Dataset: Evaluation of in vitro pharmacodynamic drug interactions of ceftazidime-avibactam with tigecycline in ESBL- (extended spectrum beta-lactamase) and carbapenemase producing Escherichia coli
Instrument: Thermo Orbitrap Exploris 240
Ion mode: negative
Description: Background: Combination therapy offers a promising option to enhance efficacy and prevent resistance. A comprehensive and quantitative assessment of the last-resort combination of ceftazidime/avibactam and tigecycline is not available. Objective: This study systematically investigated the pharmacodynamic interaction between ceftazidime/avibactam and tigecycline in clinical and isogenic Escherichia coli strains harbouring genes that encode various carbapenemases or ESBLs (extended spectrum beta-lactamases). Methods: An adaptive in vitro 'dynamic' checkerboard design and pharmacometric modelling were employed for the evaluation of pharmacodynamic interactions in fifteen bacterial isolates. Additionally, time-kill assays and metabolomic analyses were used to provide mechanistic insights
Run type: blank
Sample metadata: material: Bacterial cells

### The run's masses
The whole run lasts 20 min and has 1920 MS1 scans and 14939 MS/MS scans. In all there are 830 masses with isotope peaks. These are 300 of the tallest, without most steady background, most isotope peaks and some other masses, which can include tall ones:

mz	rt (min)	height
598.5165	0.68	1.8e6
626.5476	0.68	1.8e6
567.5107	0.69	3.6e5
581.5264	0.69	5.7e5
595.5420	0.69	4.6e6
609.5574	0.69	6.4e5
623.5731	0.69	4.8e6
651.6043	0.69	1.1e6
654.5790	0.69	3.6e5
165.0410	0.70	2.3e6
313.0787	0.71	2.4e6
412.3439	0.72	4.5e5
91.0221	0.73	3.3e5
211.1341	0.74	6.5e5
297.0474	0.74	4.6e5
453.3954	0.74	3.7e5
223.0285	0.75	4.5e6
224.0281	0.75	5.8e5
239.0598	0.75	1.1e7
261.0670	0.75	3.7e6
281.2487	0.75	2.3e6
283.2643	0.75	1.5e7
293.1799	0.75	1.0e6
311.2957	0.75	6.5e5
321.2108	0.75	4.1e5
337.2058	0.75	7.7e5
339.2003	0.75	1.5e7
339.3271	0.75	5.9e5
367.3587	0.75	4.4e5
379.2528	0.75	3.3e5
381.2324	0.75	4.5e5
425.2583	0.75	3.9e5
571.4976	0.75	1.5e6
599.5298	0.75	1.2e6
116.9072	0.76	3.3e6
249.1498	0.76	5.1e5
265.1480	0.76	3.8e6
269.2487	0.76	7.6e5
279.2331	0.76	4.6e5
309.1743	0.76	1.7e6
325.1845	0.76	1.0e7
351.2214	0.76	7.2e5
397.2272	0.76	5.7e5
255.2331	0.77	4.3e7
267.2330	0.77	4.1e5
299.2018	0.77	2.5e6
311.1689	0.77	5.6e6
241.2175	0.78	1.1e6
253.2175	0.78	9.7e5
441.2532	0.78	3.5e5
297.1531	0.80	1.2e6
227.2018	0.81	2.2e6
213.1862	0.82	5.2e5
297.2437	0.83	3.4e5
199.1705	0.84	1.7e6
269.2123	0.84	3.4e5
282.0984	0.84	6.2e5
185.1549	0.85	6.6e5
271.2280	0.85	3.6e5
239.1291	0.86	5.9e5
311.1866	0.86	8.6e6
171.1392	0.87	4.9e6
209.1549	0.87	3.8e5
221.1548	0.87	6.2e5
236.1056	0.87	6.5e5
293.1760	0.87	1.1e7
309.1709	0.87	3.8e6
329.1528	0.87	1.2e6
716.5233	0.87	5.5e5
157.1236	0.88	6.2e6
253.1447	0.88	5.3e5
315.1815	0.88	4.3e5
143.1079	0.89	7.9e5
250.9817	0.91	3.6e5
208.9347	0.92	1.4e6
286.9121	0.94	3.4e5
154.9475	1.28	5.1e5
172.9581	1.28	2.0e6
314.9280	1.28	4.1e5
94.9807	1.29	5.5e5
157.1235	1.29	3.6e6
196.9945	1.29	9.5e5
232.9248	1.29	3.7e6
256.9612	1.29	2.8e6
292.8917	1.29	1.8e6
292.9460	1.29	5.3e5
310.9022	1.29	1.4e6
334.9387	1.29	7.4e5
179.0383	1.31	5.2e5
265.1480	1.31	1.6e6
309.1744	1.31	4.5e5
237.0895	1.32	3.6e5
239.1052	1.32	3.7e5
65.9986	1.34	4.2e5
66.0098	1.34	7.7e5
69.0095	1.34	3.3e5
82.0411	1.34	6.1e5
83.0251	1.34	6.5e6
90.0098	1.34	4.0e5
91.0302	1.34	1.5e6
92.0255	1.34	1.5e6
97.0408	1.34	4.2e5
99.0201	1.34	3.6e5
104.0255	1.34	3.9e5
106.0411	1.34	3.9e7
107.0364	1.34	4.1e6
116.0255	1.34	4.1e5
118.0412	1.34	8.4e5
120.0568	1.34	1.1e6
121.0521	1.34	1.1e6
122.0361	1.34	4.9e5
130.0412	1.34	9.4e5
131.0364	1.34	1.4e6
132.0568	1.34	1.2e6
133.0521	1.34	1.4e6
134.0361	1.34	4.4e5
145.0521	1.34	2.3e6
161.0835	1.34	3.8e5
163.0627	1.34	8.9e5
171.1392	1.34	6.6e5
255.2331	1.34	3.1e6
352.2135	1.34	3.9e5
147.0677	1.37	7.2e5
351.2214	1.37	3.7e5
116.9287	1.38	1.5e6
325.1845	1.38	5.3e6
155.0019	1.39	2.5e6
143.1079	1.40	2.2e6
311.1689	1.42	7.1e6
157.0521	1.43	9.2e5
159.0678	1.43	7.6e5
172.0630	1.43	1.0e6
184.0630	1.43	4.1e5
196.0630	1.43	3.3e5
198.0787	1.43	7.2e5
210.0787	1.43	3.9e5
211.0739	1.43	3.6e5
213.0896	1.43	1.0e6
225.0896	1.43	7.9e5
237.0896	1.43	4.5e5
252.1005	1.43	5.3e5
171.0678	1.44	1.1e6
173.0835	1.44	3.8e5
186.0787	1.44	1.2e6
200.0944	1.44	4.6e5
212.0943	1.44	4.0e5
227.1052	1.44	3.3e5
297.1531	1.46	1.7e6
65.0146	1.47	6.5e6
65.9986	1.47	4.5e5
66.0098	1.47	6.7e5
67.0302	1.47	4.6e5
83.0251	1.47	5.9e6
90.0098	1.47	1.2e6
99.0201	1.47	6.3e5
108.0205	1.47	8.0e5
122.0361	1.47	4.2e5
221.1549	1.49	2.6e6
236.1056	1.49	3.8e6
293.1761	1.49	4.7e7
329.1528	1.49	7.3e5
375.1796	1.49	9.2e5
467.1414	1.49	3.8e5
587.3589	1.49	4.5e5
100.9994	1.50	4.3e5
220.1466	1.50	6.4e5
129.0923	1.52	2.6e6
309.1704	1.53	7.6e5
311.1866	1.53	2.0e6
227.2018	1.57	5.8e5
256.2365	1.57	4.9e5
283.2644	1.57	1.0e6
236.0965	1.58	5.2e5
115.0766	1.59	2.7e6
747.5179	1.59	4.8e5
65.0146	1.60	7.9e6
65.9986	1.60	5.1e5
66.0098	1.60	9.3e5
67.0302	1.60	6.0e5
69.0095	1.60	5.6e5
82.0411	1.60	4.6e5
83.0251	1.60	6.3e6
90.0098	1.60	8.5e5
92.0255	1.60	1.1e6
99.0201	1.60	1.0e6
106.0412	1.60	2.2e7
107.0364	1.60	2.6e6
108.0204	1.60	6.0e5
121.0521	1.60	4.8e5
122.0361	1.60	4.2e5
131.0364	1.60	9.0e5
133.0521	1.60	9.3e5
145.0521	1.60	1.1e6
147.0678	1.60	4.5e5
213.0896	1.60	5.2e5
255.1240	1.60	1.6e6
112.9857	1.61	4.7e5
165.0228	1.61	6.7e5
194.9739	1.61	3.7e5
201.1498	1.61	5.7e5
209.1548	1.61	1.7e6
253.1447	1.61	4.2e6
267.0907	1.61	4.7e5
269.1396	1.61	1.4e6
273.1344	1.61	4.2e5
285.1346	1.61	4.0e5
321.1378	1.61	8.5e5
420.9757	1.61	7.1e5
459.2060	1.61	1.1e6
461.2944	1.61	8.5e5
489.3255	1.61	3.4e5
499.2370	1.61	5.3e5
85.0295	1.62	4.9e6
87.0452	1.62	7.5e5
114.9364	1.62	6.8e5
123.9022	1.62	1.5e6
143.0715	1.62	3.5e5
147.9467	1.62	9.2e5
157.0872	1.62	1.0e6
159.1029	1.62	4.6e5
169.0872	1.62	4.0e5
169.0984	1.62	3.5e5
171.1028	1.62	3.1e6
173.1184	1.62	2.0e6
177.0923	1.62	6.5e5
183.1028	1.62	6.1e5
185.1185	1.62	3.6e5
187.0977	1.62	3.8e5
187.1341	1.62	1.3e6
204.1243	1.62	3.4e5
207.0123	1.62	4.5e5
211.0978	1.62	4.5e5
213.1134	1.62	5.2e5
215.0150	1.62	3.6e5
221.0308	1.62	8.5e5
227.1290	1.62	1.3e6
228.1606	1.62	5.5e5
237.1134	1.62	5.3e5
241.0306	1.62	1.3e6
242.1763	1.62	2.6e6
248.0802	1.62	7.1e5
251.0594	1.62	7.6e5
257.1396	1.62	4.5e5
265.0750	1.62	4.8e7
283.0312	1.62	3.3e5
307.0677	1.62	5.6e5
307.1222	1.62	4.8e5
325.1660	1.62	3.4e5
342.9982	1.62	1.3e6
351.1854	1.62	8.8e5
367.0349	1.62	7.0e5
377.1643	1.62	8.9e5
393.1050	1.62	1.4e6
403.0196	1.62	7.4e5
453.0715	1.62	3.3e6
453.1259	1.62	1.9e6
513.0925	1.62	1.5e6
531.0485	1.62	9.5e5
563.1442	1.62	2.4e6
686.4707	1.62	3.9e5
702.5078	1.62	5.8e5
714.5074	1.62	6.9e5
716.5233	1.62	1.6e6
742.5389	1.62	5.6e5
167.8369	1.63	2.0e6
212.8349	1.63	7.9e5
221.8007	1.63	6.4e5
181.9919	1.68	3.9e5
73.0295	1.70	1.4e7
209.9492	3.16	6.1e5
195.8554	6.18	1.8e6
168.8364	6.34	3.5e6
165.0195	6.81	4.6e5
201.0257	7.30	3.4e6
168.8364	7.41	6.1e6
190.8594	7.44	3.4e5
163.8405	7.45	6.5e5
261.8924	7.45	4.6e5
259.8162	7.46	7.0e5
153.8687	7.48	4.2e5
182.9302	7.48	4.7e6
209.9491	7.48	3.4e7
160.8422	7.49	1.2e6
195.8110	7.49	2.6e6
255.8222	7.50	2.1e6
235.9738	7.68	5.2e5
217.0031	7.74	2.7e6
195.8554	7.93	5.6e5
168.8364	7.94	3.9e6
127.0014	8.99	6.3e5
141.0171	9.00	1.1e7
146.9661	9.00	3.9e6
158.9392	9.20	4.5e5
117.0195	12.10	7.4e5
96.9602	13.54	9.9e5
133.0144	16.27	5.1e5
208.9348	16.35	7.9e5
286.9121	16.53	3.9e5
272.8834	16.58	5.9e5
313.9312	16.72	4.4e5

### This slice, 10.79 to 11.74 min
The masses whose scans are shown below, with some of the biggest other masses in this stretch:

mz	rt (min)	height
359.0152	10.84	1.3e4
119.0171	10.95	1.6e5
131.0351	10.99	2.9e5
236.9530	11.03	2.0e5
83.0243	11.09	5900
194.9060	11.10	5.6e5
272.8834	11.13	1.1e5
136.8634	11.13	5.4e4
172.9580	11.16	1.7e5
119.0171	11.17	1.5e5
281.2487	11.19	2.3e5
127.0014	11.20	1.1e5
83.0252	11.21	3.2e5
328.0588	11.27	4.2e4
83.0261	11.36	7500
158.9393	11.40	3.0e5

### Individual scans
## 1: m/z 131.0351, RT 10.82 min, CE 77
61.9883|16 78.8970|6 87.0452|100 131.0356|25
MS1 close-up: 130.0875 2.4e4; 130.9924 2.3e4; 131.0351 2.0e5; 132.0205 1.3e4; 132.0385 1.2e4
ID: Composition C5H7O4-; not identified further. Estimated probability 1.00.
Assigned peaks: 131.0356 C5H7O4- precursor; 87.0452 C4H7O2-

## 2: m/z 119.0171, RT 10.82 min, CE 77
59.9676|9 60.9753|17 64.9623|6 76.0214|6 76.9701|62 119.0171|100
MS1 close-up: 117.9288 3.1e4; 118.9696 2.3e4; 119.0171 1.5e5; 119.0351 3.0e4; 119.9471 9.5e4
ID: Best ion formula, uncertain: C4H7O2S-. Estimated probability 0.51.
Assigned peaks: 119.0171 C4H7O2S- precursor; 76.9701 CHO2S-; 60.9753 CHOS-

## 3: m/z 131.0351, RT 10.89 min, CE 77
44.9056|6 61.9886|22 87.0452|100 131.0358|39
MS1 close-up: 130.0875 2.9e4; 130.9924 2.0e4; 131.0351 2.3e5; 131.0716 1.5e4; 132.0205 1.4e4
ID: Composition C5H7O4-; not identified further. Estimated probability 0.99.
Assigned peaks: 131.0358 C5H7O4- precursor; 87.0452 C4H7O2-

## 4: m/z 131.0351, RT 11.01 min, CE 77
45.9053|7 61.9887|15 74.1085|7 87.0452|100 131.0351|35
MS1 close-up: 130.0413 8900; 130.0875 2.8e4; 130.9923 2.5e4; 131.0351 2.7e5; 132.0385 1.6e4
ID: Composition C5H7O4-; not identified further. Estimated probability 0.97.
Assigned peaks: 131.0351 C5H7O4- precursor; 87.0452 C4H7O2-

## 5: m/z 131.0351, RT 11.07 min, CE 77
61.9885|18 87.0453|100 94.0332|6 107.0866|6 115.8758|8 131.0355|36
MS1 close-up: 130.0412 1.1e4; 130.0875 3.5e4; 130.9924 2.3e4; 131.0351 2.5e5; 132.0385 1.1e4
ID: Composition C5H7O4-; not identified further. Estimated probability 0.95.
Assigned peaks: 131.0355 C5H7O4- precursor; 87.0453 C4H7O2-

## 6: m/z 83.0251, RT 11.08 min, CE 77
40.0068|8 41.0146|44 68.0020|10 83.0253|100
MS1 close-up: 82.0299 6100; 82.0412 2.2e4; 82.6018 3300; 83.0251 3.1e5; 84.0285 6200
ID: C3H3N2O-; most likely C3H4N2O as [M-H]-. No structure assigned. Estimated probability 0.99.
Candidates for C3H4N2O [M-H]-, with the chance of each: N-cyanoacetamide, CC(=O)NC#N (0.43); something else (0.57)
Assigned peaks: 83.0253 C3H3N2O- precursor; 68.0020 C2N2O-•

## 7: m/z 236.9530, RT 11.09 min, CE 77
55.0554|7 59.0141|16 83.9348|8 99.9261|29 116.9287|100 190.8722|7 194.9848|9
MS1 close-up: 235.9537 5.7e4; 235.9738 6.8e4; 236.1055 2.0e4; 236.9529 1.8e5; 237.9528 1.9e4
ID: Reads as inorganic or metal-containing ion. This scan alone may not settle the call. Estimated probability 0.78.

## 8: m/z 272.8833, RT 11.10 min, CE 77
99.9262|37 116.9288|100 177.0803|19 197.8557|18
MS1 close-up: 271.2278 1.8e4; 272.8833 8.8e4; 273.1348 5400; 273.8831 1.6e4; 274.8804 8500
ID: Reads as inorganic or metal-containing ion. Estimated probability 0.65.

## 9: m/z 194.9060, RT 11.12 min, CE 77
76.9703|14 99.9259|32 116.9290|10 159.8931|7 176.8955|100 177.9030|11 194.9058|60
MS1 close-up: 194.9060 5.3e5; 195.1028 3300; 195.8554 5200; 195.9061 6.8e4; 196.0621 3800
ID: Reads as inorganic or metal-containing ion. Estimated probability 0.80.

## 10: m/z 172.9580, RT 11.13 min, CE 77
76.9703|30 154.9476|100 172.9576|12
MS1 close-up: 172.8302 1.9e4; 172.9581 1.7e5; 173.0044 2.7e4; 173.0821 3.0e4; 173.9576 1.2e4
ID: Best ion formula, uncertain: C2H5O5S2-. This scan alone may not settle the call. Estimated probability 0.87.
Assigned peaks: 172.9576 C2H5O5S2- precursor; 154.9476 C2H3O4S2-; 76.9703 CHO2S-

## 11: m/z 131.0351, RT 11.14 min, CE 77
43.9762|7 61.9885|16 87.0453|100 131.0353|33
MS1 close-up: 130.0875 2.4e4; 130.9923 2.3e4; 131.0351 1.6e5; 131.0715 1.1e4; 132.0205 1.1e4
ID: Best ion formula, uncertain: C5H7O4-. Estimated probability 0.89.
Assigned peaks: 131.0353 C5H7O4- precursor; 87.0453 C4H7O2-

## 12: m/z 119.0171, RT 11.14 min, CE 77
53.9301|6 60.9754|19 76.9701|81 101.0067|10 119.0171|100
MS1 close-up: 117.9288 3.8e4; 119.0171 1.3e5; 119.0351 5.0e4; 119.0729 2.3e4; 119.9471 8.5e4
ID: Best ion formula, uncertain: C4H7O2S-. Estimated probability 0.51.
Assigned peaks: 119.0171 C4H7O2S- precursor; 101.0067 C4H5OS-; 76.9701 CHO2S-; 60.9754 CHOS-

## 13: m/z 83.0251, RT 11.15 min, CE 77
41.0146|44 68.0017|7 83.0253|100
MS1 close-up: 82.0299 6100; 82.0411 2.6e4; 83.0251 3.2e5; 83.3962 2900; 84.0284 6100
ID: C3H3N2O-; most likely C3H4N2O as [M-H]-. No structure assigned. Estimated probability 0.98.
Candidates for C3H4N2O [M-H]-, with the chance of each: N-cyanoacetamide, CC(=O)NC#N (0.43); something else (0.57)
Assigned peaks: 83.0253 C3H3N2O- precursor; 68.0017 C2N2O-•

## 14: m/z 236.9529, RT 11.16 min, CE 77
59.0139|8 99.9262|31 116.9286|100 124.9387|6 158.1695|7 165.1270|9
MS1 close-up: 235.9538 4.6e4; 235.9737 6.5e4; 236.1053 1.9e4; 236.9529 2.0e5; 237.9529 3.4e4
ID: Reads as inorganic or metal-containing ion. This scan alone may not settle the call. Estimated probability 0.78.

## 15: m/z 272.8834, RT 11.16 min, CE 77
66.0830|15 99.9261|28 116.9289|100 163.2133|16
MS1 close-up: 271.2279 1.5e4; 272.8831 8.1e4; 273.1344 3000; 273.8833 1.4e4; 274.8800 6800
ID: Reads as inorganic or metal-containing ion. Estimated probability 0.65.

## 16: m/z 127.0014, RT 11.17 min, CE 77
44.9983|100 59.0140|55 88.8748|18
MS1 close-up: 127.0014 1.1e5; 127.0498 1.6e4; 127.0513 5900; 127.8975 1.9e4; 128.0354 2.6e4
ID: Reads as salt cluster ion (C3H4O4Na-). This scan alone may not settle the call. Estimated probability 0.95.

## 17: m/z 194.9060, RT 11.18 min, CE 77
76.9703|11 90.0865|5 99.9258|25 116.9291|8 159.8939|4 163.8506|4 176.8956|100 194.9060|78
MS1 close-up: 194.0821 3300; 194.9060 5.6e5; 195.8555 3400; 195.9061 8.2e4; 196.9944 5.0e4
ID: Reads as inorganic or metal-containing ion. Estimated probability 0.80.

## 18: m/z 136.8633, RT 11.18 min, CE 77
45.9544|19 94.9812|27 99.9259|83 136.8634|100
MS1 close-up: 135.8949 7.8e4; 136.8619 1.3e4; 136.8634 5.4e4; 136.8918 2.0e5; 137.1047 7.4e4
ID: Reads as inorganic or metal-containing ion. This scan alone may not settle the call. Estimated probability 0.78. The spectrum may be mixed.

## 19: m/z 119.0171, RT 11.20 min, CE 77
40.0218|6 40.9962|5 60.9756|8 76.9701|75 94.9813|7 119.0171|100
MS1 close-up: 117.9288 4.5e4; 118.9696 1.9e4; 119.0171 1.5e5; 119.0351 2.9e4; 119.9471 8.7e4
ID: Reads as inorganic or metal-containing ion. Estimated probability 0.80.

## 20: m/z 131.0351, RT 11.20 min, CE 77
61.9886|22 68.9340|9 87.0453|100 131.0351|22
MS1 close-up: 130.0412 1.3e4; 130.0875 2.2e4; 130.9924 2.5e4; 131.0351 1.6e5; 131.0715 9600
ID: Composition C5H7O4-; not identified further. Estimated probability 0.96.
Assigned peaks: 131.0351 C5H7O4- precursor; 87.0453 C4H7O2-

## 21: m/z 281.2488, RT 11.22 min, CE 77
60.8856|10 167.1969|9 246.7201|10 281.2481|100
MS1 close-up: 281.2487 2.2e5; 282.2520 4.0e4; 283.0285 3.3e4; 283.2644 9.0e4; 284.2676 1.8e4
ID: Composition C18H33O2-; not identified further. This scan alone may not settle the call.

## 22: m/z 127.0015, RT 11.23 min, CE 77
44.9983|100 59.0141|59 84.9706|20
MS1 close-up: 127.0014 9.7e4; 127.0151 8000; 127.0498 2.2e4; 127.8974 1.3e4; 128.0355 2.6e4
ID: Reads as salt cluster ion (C3H4O4Na-). This scan alone may not settle the call. Estimated probability 0.95.

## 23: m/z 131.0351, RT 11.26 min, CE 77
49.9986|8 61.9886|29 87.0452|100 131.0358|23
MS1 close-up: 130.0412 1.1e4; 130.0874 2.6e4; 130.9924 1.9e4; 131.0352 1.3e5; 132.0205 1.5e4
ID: Composition C5H7O4-; not identified further. Estimated probability 0.95.
Assigned peaks: 131.0358 C5H7O4- precursor; 87.0452 C4H7O2-

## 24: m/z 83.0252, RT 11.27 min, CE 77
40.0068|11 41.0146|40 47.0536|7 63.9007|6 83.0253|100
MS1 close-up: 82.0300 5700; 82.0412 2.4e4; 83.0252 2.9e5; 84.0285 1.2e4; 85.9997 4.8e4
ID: C3H3N2O-; most likely C3H4N2O as [M-H]-. No structure assigned. Estimated probability 0.97.

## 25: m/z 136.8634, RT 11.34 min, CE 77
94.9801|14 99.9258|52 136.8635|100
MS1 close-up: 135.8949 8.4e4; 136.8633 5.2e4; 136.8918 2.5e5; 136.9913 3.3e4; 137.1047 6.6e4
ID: Reads as inorganic or metal-containing ion. This scan alone may not settle the call. Estimated probability 0.65. The spectrum may be mixed.

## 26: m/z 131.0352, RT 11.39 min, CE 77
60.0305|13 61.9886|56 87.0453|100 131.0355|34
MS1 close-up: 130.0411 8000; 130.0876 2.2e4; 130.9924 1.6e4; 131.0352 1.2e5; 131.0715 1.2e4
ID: Best ion formula, uncertain: C5H7O4-. Estimated probability 0.89.
Assigned peaks: 131.0355 C5H7O4- precursor; 87.0453 C4H7O2-

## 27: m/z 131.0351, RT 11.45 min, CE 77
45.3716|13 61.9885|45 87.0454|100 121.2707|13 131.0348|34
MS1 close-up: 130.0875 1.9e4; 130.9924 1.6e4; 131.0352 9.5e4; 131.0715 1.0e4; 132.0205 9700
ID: Composition C5H7O4-; not identified further. Estimated probability 1.00.
Assigned peaks: 131.0348 C5H7O4- precursor; 87.0454 C4H7O2-

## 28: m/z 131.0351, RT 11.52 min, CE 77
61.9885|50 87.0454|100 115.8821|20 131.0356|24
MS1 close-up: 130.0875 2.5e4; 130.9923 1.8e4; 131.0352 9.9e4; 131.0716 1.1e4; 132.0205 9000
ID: Best ion formula, uncertain: C5H7O4-. Estimated probability 0.89.
Assigned peaks: 131.0356 C5H7O4- precursor; 87.0454 C4H7O2-

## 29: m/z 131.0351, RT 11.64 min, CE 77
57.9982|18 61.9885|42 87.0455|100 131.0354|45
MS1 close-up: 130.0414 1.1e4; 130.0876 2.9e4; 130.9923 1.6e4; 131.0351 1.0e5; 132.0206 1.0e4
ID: Best ion formula, uncertain: C5H7O4-. Estimated probability 0.89.
Assigned peaks: 131.0354 C5H7O4- precursor; 87.0455 C4H7O2-

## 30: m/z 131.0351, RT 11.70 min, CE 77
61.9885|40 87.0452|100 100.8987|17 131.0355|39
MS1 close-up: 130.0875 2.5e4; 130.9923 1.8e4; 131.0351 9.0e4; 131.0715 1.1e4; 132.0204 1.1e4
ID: Best ion formula, uncertain: C5H7O4-. Estimated probability 0.89.
Assigned peaks: 131.0355 C5H7O4- precursor; 87.0452 C4H7O2-

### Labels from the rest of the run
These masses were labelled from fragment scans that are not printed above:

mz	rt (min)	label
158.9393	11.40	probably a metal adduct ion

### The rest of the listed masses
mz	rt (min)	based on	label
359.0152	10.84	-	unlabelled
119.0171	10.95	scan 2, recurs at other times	tentatively C4H7O2S- (perhaps background, or a peak's tail)
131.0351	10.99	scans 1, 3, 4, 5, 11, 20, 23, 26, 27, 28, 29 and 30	C5H7O4-
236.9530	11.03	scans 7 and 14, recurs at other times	probably an inorganic or metal-containing ion (perhaps background, or a peak's tail)
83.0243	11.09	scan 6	probably C3H4N2O [M-H]-
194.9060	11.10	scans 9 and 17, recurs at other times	probably an inorganic or metal-containing ion (perhaps background, or a peak's tail)
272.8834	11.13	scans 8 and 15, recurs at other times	probably an inorganic or metal-containing ion (perhaps background, or a peak's tail)
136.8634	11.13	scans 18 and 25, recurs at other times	probably an inorganic or metal-containing ion (perhaps background, or a peak's tail)
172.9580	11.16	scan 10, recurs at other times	tentatively C2H5O5S2- (perhaps background, or a peak's tail)
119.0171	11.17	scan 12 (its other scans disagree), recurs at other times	tentatively C4H7O2S- (perhaps background, or a peak's tail)
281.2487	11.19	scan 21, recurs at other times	probably C18H33O2- (perhaps background, or a peak's tail)
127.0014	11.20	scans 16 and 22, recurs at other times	probably a salt cluster ion (perhaps background, or a peak's tail)
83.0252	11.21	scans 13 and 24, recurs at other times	probably C3H4N2O [M-H]- (perhaps background, or a peak's tail)
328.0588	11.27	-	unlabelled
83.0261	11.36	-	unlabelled